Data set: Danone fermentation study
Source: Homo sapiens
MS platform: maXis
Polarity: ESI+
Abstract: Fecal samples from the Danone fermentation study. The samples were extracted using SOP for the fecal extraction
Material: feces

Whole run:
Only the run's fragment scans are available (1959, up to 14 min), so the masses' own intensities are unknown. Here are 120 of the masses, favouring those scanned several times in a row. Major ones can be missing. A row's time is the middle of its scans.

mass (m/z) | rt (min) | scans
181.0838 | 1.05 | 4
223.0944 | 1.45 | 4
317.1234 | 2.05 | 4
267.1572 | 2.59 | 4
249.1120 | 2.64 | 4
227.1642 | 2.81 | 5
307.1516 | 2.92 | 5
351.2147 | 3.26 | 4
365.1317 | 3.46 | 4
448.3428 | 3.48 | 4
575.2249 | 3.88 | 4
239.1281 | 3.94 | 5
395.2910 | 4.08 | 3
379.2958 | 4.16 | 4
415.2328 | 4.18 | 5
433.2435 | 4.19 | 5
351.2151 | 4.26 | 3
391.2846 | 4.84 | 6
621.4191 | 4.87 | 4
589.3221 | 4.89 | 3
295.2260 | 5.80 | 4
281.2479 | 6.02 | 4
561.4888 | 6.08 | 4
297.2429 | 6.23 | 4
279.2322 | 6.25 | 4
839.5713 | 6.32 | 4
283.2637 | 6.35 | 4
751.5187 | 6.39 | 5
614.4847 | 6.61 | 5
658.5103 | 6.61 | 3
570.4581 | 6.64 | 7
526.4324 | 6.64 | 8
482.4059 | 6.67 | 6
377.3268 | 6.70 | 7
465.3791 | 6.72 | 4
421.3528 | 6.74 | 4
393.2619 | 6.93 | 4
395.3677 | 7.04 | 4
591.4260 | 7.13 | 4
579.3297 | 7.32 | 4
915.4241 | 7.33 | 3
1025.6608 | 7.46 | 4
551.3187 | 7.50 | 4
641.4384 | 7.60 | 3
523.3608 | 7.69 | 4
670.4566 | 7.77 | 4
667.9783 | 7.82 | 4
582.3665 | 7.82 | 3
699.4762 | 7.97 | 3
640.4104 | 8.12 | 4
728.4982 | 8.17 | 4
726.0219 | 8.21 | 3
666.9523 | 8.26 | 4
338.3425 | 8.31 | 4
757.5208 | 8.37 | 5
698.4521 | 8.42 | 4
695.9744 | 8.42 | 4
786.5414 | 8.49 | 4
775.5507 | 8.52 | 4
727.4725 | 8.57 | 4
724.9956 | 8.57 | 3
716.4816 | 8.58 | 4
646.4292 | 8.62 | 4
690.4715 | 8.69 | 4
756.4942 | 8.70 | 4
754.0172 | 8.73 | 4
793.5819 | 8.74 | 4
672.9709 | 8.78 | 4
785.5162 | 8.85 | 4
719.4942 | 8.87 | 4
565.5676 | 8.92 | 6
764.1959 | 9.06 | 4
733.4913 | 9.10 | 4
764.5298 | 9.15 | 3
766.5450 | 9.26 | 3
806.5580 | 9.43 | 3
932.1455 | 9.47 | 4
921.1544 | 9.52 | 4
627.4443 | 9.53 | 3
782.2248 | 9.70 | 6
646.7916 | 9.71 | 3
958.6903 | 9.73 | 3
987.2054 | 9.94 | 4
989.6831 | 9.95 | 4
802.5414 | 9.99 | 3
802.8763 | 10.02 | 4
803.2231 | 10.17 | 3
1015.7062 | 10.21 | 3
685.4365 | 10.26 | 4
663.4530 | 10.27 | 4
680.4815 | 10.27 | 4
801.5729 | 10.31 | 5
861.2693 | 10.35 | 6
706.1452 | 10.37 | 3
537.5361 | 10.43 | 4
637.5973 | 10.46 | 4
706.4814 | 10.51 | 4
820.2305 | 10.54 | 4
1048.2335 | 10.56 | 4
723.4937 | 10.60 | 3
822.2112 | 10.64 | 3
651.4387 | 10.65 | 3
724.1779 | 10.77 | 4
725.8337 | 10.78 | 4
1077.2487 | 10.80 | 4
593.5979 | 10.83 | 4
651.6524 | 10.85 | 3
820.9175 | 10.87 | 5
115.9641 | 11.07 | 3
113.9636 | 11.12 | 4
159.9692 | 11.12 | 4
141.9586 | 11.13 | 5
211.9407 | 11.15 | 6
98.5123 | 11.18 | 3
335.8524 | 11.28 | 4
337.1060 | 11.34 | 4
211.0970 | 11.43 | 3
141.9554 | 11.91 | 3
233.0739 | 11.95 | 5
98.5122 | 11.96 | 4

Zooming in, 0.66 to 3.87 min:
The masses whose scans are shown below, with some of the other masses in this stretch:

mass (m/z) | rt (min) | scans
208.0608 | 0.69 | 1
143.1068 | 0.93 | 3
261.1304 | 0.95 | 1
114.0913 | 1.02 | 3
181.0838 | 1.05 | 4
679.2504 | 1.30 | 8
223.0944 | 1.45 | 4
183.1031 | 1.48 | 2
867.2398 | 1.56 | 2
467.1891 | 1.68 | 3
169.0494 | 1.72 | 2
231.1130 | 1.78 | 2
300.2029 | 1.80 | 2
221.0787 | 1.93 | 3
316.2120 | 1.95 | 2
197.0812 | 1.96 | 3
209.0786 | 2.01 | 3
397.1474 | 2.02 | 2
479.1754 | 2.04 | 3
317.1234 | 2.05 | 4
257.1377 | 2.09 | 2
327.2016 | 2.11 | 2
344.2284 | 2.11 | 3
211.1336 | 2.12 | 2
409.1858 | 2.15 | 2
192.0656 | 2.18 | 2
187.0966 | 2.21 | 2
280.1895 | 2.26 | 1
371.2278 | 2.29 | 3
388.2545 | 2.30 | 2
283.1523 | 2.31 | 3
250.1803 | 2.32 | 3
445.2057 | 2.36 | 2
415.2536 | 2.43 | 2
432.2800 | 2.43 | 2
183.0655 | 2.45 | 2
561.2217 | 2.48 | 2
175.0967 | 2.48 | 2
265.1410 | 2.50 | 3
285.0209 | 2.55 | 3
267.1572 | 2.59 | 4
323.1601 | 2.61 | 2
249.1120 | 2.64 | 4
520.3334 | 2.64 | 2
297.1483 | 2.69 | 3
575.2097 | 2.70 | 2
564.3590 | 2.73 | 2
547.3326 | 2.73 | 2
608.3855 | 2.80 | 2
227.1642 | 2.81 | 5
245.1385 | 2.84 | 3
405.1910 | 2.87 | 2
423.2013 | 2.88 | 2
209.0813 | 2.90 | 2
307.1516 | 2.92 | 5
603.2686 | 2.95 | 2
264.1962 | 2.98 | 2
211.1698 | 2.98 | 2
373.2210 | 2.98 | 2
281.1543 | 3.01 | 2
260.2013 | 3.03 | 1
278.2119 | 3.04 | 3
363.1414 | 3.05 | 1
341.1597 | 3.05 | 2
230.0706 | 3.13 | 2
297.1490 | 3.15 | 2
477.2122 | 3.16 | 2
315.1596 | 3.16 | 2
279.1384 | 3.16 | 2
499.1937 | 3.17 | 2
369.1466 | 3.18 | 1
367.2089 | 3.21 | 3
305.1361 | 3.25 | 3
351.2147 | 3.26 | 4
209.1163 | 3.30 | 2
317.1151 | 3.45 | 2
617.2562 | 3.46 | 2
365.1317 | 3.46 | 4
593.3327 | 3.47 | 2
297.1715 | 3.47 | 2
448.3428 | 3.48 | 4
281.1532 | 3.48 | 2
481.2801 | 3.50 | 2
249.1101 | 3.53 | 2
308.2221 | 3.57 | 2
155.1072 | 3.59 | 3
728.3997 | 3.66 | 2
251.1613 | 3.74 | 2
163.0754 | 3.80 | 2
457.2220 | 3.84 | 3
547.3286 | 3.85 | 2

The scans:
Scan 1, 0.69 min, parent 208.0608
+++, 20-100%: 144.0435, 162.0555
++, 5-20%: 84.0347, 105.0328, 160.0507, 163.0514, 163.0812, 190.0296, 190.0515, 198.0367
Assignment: The ion is C10H10NO4+. This scan alone may not settle the call.
Peaks:
  m/z 162.0555 C9H8NO2+ loss of CH2O2
  m/z 144.0435 C9H6NO+ loss of CH2O2 + H2O
  m/z 105.0328 C7H5O+

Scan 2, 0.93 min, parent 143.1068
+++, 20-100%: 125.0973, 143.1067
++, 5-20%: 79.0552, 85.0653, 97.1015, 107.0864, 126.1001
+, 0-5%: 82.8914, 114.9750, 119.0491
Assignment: The ion is C8H15O2+. This scan alone may not settle the call.

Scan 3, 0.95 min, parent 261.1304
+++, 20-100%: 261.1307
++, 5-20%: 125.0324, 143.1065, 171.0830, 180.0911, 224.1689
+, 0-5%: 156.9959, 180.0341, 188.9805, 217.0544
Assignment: Tentative composition C10H22NaO6+. Another ion of the same compound would help confirm this.

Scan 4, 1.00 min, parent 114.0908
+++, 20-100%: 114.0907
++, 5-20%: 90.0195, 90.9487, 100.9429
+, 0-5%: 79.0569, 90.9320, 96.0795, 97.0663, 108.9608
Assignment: The ion is C6H12NO+. This scan alone may not settle the call.

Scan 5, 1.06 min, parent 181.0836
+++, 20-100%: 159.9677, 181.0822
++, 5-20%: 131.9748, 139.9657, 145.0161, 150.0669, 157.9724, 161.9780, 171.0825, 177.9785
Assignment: Reads as inorganic or metal-containing ion. This scan alone may not settle the call.

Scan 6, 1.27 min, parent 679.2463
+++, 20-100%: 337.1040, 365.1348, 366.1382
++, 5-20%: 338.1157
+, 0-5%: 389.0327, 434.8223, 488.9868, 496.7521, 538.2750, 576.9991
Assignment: Tentative composition C35H35N8O5S+. This scan alone may not settle the call.
Chance of each structure for C35H34N8O5S [M+H]+:
  [C-]#[N+]C(=Cc1cc2c(s1)-c1ccc(N(C)CCOC(=O)NCc3ccc(COc4nc(N)nc5nc[nH]c45)cc3)cc1C2(C)C)C(=O)OC (20%)
  COC(=O)C(C#N)=Cc1cc2c(s1)-c1ccc(N(C)CCOC(=O)NCc3ccc(COc4nc(N)nc5nc[nH]c45)cc3)cc1C2(C)C (9%)
  something else (71%)

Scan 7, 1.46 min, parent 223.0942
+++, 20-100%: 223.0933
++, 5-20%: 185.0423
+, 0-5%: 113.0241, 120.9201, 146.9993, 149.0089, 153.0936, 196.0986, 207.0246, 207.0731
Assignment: Tentative composition C10H16NaO4+. This scan alone may not settle the call.

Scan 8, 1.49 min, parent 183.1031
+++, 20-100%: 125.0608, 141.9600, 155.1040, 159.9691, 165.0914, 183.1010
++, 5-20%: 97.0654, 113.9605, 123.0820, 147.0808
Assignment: Likely formula C10H14O3 ([M+H]+, ion C10H15O3+).

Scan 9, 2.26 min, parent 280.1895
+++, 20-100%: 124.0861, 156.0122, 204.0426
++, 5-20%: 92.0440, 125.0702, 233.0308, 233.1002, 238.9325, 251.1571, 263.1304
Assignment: Tentative composition C16H26NO3+. This scan alone may not settle the call.

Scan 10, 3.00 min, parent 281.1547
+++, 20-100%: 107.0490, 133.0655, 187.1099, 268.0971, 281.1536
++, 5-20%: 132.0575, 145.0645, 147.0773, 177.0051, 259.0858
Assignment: Tentative composition C19H21O2+.

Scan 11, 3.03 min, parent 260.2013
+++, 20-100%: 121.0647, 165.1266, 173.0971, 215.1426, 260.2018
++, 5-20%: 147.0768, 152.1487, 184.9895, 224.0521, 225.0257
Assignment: Tentative composition C17H26NO+.

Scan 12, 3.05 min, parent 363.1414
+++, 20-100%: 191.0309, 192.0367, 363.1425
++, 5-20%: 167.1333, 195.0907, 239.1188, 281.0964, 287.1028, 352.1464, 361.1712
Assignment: Tentative composition C17H24NaO7+. Another ion of the same compound would help confirm this.

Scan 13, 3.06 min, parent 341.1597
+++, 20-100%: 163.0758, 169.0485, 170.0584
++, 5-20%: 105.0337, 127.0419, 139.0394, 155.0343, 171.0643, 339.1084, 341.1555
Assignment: Tentative composition C17H25O7+. This scan alone may not settle the call.

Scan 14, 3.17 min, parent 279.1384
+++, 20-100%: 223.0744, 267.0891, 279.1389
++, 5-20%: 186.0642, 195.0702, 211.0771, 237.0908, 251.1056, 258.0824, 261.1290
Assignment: Likely formula C19H18O2 ([M+H]+, ion C19H19O2+).

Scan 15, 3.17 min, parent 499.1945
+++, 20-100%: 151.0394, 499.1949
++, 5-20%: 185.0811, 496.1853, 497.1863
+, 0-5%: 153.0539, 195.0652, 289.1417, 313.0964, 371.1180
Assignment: Likely formula C25H32O9 ([M+Na]+, ion C25H32NaO9+). Another ion of the same compound would help confirm this.
Peaks:
  m/z 499.1949 precursor
  m/z 195.0652 C10H11O4+
  m/z 185.0811 C9H13O4+
  m/z 153.0539 C8H9O3+
  m/z 151.0394 C8H7O3+

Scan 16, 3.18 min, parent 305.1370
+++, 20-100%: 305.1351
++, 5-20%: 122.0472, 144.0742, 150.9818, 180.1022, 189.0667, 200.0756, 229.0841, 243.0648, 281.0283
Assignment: Tentative composition C15H22NaO5+. This scan alone may not settle the call.

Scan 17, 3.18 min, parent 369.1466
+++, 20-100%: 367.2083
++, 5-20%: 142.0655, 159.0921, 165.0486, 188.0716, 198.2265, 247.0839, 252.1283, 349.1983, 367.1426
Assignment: Tentative composition C20H21N2O5+. This scan alone may not settle the call. Much of the strong signal is not assigned to this ion.

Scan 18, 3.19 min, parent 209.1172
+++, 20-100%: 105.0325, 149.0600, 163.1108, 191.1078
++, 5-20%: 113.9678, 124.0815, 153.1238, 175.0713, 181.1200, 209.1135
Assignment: Likely formula C12H16O3 ([M+H]+, ion C12H17O3+). This scan alone may not settle the call.
Peaks:
  m/z 163.1108 C11H15O+ loss of CH2O2
  m/z 149.0600 C9H9O2+ loss of C3H8O

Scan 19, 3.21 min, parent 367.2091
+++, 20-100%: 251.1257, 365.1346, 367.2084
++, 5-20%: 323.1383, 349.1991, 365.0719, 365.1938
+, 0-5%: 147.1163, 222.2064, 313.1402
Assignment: Tentative composition C18H32NaO6+.

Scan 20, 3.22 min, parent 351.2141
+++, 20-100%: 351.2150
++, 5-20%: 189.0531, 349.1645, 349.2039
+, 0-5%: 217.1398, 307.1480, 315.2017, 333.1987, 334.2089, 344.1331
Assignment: Tentative composition C20H31O5+. This scan alone may not settle the call.

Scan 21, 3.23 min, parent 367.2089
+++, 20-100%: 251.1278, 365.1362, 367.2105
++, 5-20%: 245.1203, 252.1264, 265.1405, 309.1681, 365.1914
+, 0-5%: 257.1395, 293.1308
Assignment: Tentative composition C18H32NaO6+. This scan alone may not settle the call.

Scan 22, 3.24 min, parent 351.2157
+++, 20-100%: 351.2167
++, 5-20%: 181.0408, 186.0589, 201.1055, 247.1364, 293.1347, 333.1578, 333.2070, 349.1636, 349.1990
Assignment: Tentative composition C20H31O5+.

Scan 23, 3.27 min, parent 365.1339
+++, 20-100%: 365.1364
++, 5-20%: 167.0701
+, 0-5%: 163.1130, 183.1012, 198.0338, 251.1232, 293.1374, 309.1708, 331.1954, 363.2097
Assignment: Tentative formulas, best first: C17H21N2O7+, score 0.26.

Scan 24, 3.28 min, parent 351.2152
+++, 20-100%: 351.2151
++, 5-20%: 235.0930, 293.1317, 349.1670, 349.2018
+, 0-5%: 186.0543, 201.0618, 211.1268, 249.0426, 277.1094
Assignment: Tentative composition C20H31O5+. This scan alone may not settle the call.

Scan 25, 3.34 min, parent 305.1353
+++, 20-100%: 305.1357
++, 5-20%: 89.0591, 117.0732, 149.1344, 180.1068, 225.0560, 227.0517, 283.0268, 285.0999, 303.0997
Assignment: Tentative composition C15H22NaO5+. This scan alone may not settle the call.

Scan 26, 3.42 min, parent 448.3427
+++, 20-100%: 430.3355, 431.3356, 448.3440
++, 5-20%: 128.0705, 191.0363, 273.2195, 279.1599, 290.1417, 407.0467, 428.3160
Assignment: Tentative composition C27H46NO4+.

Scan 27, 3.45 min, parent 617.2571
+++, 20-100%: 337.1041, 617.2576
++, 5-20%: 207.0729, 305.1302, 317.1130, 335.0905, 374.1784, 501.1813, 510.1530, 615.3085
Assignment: Tentative composition C30H42NaO12+. This scan alone may not settle the call.

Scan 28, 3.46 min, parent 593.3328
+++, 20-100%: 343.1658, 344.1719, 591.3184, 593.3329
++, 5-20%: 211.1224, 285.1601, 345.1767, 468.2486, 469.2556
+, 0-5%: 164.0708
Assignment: Likely formula C33H44N4O6 ([M+H]+, ion C33H45N4O6+).
Peaks:
  m/z 593.3329 precursor
  m/z 468.2486 C26H34N3O5+
  m/z 344.1719 C19H24N2O4+•
  m/z 343.1658 C19H23N2O4+
  m/z 285.1601 C17H21N2O2+
  m/z 211.1224 C14H15N2+
  m/z 164.0708 C9H10NO2+
Chance of each structure for C33H44N4O6 [M+H]+:
  CCC1=C(C)C(=O)NC1CC1=NC(=Cc2[nH]c(CC3NC(=O)C(CC)C3C)c(C)c2CCC(=O)O)C(CCC(=O)O)=C1C (in silico) (12%)
  CCC=C(C)C(Cc1[nH]c(C=C2N=C(CC3NC(=O)C(C)=C3CC)C(C)=C2CCC(=O)O)c(CCC(=O)O)c1C)NC=O (4%)
  something else (84%)

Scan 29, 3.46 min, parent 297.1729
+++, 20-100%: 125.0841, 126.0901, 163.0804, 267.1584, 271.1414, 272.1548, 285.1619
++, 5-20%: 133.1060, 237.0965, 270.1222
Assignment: No confident match or formula.

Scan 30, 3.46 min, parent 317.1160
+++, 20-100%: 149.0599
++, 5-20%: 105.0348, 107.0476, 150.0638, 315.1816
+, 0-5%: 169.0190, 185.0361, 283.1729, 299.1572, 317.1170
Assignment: Likely formula C15H21ClO5 ([M+H]+, ion C15H22ClO5+). This scan alone may not settle the call.
Peaks:
  m/z 317.1170 precursor
  m/z 185.0361 C9H10ClO2+
  m/z 149.0599 C9H9O2+
Chance of each structure for C15H21ClO5 [M+H]+:
  2-[2-[2-(2-chloroethoxy)ethoxy]ethoxy]ethyl benzoate, O=C(OCCOCCOCCOCCCl)c1ccccc1 (in silico) (10%)
  something else (90%)

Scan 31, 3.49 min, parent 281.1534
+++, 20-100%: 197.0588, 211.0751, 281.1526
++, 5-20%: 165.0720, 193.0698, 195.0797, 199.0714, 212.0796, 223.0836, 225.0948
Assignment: The ion is C19H21O2+.

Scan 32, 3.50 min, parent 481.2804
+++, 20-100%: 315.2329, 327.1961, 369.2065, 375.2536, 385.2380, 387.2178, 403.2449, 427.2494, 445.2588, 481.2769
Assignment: Likely formula C26H40O8 ([M+H]+, ion C26H41O8+).
Peaks:
  m/z 481.2769 precursor
  m/z 445.2588 C26H37O6+ loss of 2 H2O
  m/z 427.2494 C26H35O5+ loss of 3 H2O
  m/z 387.2178 C23H31O5+
  m/z 385.2380 C24H33O4+
  m/z 375.2536 C23H35O4+
  m/z 369.2065 C23H29O4+
  m/z 315.2329 C21H31O2+

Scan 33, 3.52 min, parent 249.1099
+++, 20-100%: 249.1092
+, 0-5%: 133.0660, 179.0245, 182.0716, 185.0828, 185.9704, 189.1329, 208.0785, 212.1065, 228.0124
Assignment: Tentative composition C12H18NaO4+. This scan alone may not settle the call.

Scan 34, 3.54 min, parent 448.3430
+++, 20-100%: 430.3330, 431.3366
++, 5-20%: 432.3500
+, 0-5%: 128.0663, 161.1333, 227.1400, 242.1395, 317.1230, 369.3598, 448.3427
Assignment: Tentative composition C27H46NO4+.
Peaks:
  m/z 448.3427 precursor
  m/z 430.3330 C27H44NO3+ loss of H2O
  m/z 242.1395 C12H20NO4+
  m/z 161.1333 C12H17+

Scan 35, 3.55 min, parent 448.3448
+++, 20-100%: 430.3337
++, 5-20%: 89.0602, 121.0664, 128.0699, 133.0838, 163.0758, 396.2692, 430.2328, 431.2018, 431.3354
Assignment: Tentative composition C27H46NO4+. This scan alone may not settle the call.
Peaks:
  m/z 430.3337 C27H44NO3+ loss of H2O
  m/z 163.0758 C10H11O2+
  m/z 128.0699 C6H10NO2+

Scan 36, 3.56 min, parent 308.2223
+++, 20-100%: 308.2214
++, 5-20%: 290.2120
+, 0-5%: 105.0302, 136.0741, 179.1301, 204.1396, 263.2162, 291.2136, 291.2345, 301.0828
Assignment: Likely formula C18H29NO3 ([M+H]+, ion C18H30NO3+).

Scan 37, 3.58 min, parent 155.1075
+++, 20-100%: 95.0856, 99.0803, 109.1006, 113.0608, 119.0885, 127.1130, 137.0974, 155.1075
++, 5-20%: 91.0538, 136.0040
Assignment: The ion is C9H15O2+. This scan alone may not settle the call.

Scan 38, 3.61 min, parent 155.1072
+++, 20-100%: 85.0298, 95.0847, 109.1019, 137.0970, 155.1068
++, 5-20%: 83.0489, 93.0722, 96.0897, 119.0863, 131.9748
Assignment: Likely formula C9H14O2 ([M+H]+, ion C9H15O2+). This scan alone may not settle the call.
Peaks:
  m/z 155.1068 precursor
  m/z 137.0970 C9H13O+ loss of H2O
  m/z 119.0863 C9H11+ loss of 2 H2O
  m/z 109.1019 C8H13+ loss of CH2O2
  m/z 95.0847 C7H11+ loss of C2H4O2
  m/z 83.0489 C5H7O+ loss of C4H8O
Chance of each structure for C9H14O2 [M+H]+:
  5-pent-1-enyloxolan-2-one, CCCC=CC1CCC(=O)O1 (13%)
  5-(3-methylbut-1-enyl)oxolan-2-one, CC(C)C=CC1CCC(=O)O1 (4%)
  something else (83%)

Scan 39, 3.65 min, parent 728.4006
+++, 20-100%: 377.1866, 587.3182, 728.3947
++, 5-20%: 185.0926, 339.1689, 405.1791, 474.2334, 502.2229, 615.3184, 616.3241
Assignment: Tentative composition C36H54N7O9+. This scan alone may not settle the call.
Peaks:
  m/z 728.3947 precursor
  m/z 615.3184 C35H43N4O6+
  m/z 502.2229 C19H32N7O9+
  m/z 377.1866 C23H25N2O3+
  m/z 185.0926 C8H13N2O3+
Chance of each structure for C36H53N7O9 [M+H]+:
  CC(C)CC1NC(=O)C(Cc2ccc(O)cc2)NC(=O)CNC(=O)C(CO)NC(=O)C2CCCN2C(=O)C2CCCN2C(=O)C(CC(C)C)NC1=O (14%)
  Citrusin III, CC(C)CC1NC(=O)C2CCCN2C(=O)C(CO)NC(=O)CNC(=O)C(Cc2ccc(O)cc2)NC(=O)C2CCCN2C(=O)C(CC(C)C)NC1=O (7%)
  something else (79%)

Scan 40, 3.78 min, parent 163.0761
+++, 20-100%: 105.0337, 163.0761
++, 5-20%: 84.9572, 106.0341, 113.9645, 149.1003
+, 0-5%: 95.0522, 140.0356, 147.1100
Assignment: Tentative composition C10H11O2+.
Peaks:
  m/z 163.0761 precursor
  m/z 105.0337 C7H5O+ loss of C3H6O

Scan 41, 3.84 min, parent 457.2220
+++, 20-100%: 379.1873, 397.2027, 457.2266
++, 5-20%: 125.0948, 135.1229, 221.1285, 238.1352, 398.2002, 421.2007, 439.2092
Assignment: Precursor loses 2 H2O to 421.2007, C2H4O2 to 397.2027.

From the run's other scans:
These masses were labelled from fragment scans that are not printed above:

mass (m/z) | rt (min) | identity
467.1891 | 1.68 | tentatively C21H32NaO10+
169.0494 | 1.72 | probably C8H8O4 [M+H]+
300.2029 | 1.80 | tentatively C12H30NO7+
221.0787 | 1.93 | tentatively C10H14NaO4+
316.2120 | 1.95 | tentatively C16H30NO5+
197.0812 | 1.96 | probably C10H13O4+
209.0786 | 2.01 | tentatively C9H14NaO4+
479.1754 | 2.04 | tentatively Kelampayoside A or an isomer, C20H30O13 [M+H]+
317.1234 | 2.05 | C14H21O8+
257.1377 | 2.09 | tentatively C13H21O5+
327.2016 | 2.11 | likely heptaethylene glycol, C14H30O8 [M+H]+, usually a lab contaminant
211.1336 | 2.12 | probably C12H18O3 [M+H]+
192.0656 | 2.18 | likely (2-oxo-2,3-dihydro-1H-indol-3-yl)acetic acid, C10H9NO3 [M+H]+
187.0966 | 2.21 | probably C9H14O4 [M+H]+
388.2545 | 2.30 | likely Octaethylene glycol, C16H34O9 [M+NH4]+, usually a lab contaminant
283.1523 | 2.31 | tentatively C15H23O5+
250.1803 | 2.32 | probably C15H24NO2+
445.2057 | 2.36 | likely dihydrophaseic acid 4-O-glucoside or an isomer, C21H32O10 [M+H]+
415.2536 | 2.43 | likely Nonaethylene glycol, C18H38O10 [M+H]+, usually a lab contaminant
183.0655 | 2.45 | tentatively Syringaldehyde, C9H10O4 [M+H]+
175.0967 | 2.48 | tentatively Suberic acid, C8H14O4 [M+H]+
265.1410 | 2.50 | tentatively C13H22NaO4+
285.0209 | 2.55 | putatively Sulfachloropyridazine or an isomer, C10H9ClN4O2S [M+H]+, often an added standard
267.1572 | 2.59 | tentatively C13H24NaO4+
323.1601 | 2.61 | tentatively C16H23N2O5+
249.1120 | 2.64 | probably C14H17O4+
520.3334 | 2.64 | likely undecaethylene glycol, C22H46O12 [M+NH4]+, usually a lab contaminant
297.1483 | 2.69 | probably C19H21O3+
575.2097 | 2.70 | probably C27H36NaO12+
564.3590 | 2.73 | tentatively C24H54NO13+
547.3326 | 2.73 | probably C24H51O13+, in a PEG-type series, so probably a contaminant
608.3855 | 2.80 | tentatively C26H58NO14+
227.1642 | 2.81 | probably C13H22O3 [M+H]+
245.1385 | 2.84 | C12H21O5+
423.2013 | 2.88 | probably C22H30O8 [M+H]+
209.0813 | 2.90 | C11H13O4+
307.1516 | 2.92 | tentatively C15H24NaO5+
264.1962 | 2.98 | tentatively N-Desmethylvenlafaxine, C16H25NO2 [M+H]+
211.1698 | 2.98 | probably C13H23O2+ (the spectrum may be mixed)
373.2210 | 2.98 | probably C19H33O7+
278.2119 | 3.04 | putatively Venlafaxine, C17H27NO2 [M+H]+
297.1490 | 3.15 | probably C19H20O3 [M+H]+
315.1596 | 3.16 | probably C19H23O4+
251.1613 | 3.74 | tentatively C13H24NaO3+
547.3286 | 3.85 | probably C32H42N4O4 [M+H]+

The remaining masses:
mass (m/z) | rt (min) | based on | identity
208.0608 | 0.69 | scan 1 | probably C10H10NO4+
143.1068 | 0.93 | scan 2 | probably C8H15O2+
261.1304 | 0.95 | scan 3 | tentatively C10H22NaO6+
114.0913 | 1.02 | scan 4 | probably C6H12NO+
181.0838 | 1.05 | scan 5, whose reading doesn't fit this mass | no label
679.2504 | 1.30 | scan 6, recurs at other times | tentatively C35H35N8O5S+ (perhaps background, or a peak's tail)
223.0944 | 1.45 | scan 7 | tentatively C10H16NaO4+
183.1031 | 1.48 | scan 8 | probably C10H14O3 [M+H]+
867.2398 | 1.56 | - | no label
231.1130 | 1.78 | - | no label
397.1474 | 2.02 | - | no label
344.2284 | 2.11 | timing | probably [M+NH4]+ of the molecule that gives 327.2016 (likely heptaethylene glycol), usually a lab contaminant
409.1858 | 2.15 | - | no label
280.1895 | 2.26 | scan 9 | tentatively C16H26NO3+
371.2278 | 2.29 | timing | probably [M+H]+ of the molecule that gives 388.2545 (likely Octaethylene glycol), usually a lab contaminant
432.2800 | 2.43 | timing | probably [M+NH4]+ of the molecule that gives 415.2536 (likely Nonaethylene glycol), usually a lab contaminant
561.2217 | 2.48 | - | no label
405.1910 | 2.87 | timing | probably [M+H-H2O]+ of the molecule that gives 423.2013 (C22H30O8)
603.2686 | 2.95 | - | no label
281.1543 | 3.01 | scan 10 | tentatively C19H21O2+
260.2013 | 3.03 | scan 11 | tentatively C17H26NO+
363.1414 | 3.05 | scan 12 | tentatively C17H24NaO7+
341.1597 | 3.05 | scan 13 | tentatively C17H25O7+
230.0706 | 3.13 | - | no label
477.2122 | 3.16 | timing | probably [M+H]+ of the molecule that gives 499.1937 (C25H32O9)
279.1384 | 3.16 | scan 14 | probably C19H18O2 [M+H]+
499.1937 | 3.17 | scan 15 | probably C25H32O9 [M+Na]+
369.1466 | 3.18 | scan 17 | tentatively C20H21N2O5+ (the spectrum may be mixed)
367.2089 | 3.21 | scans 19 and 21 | tentatively C18H32NaO6+
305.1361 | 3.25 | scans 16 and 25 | tentatively C15H22NaO5+
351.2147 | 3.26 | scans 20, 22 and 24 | tentatively C20H31O5+
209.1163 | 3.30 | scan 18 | probably C12H16O3 [M+H]+
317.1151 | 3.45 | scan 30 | probably C15H21ClO5 [M+H]+
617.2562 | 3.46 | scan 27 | tentatively C30H42NaO12+
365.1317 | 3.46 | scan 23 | no label
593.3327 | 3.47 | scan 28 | probably C33H44N4O6 [M+H]+
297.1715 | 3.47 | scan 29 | no label
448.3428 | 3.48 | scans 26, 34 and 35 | tentatively C27H46NO4+
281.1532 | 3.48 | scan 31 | probably C19H21O2+
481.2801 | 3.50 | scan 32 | probably C26H40O8 [M+H]+
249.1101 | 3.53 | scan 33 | tentatively C12H18NaO4+
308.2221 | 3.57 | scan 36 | probably C18H29NO3 [M+H]+
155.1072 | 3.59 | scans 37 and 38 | probably C9H14O2 [M+H]+
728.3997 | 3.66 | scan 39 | tentatively C36H54N7O9+
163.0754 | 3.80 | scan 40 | tentatively C10H11O2+
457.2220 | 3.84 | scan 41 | no label

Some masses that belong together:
- At 2.11 min, 2 masses probably come from one molecule, likely heptaethylene glycol (C14H30O8), usually a lab contaminant: 327.2016 [M+H]+ and 344.2284 [M+NH4]+.
- At 2.30 min, 2 masses probably come from one molecule, likely Octaethylene glycol (C16H34O9), usually a lab contaminant: 388.2545 [M+NH4]+ and 371.2278 [M+H]+.
- At 2.43 min, 2 masses probably come from one molecule, likely Nonaethylene glycol (C18H38O10), usually a lab contaminant: 415.2536 [M+H]+ and 432.2800 [M+NH4]+.
- At 2.88 min, 2 masses probably come from one molecule, C22H30O8: 423.2013 [M+H]+ and 405.1910 [M+H-H2O]+.
- At 3.17 min, 2 masses probably come from one molecule, C25H32O9: 499.1937 [M+Na]+ and 477.2122 [M+H]+.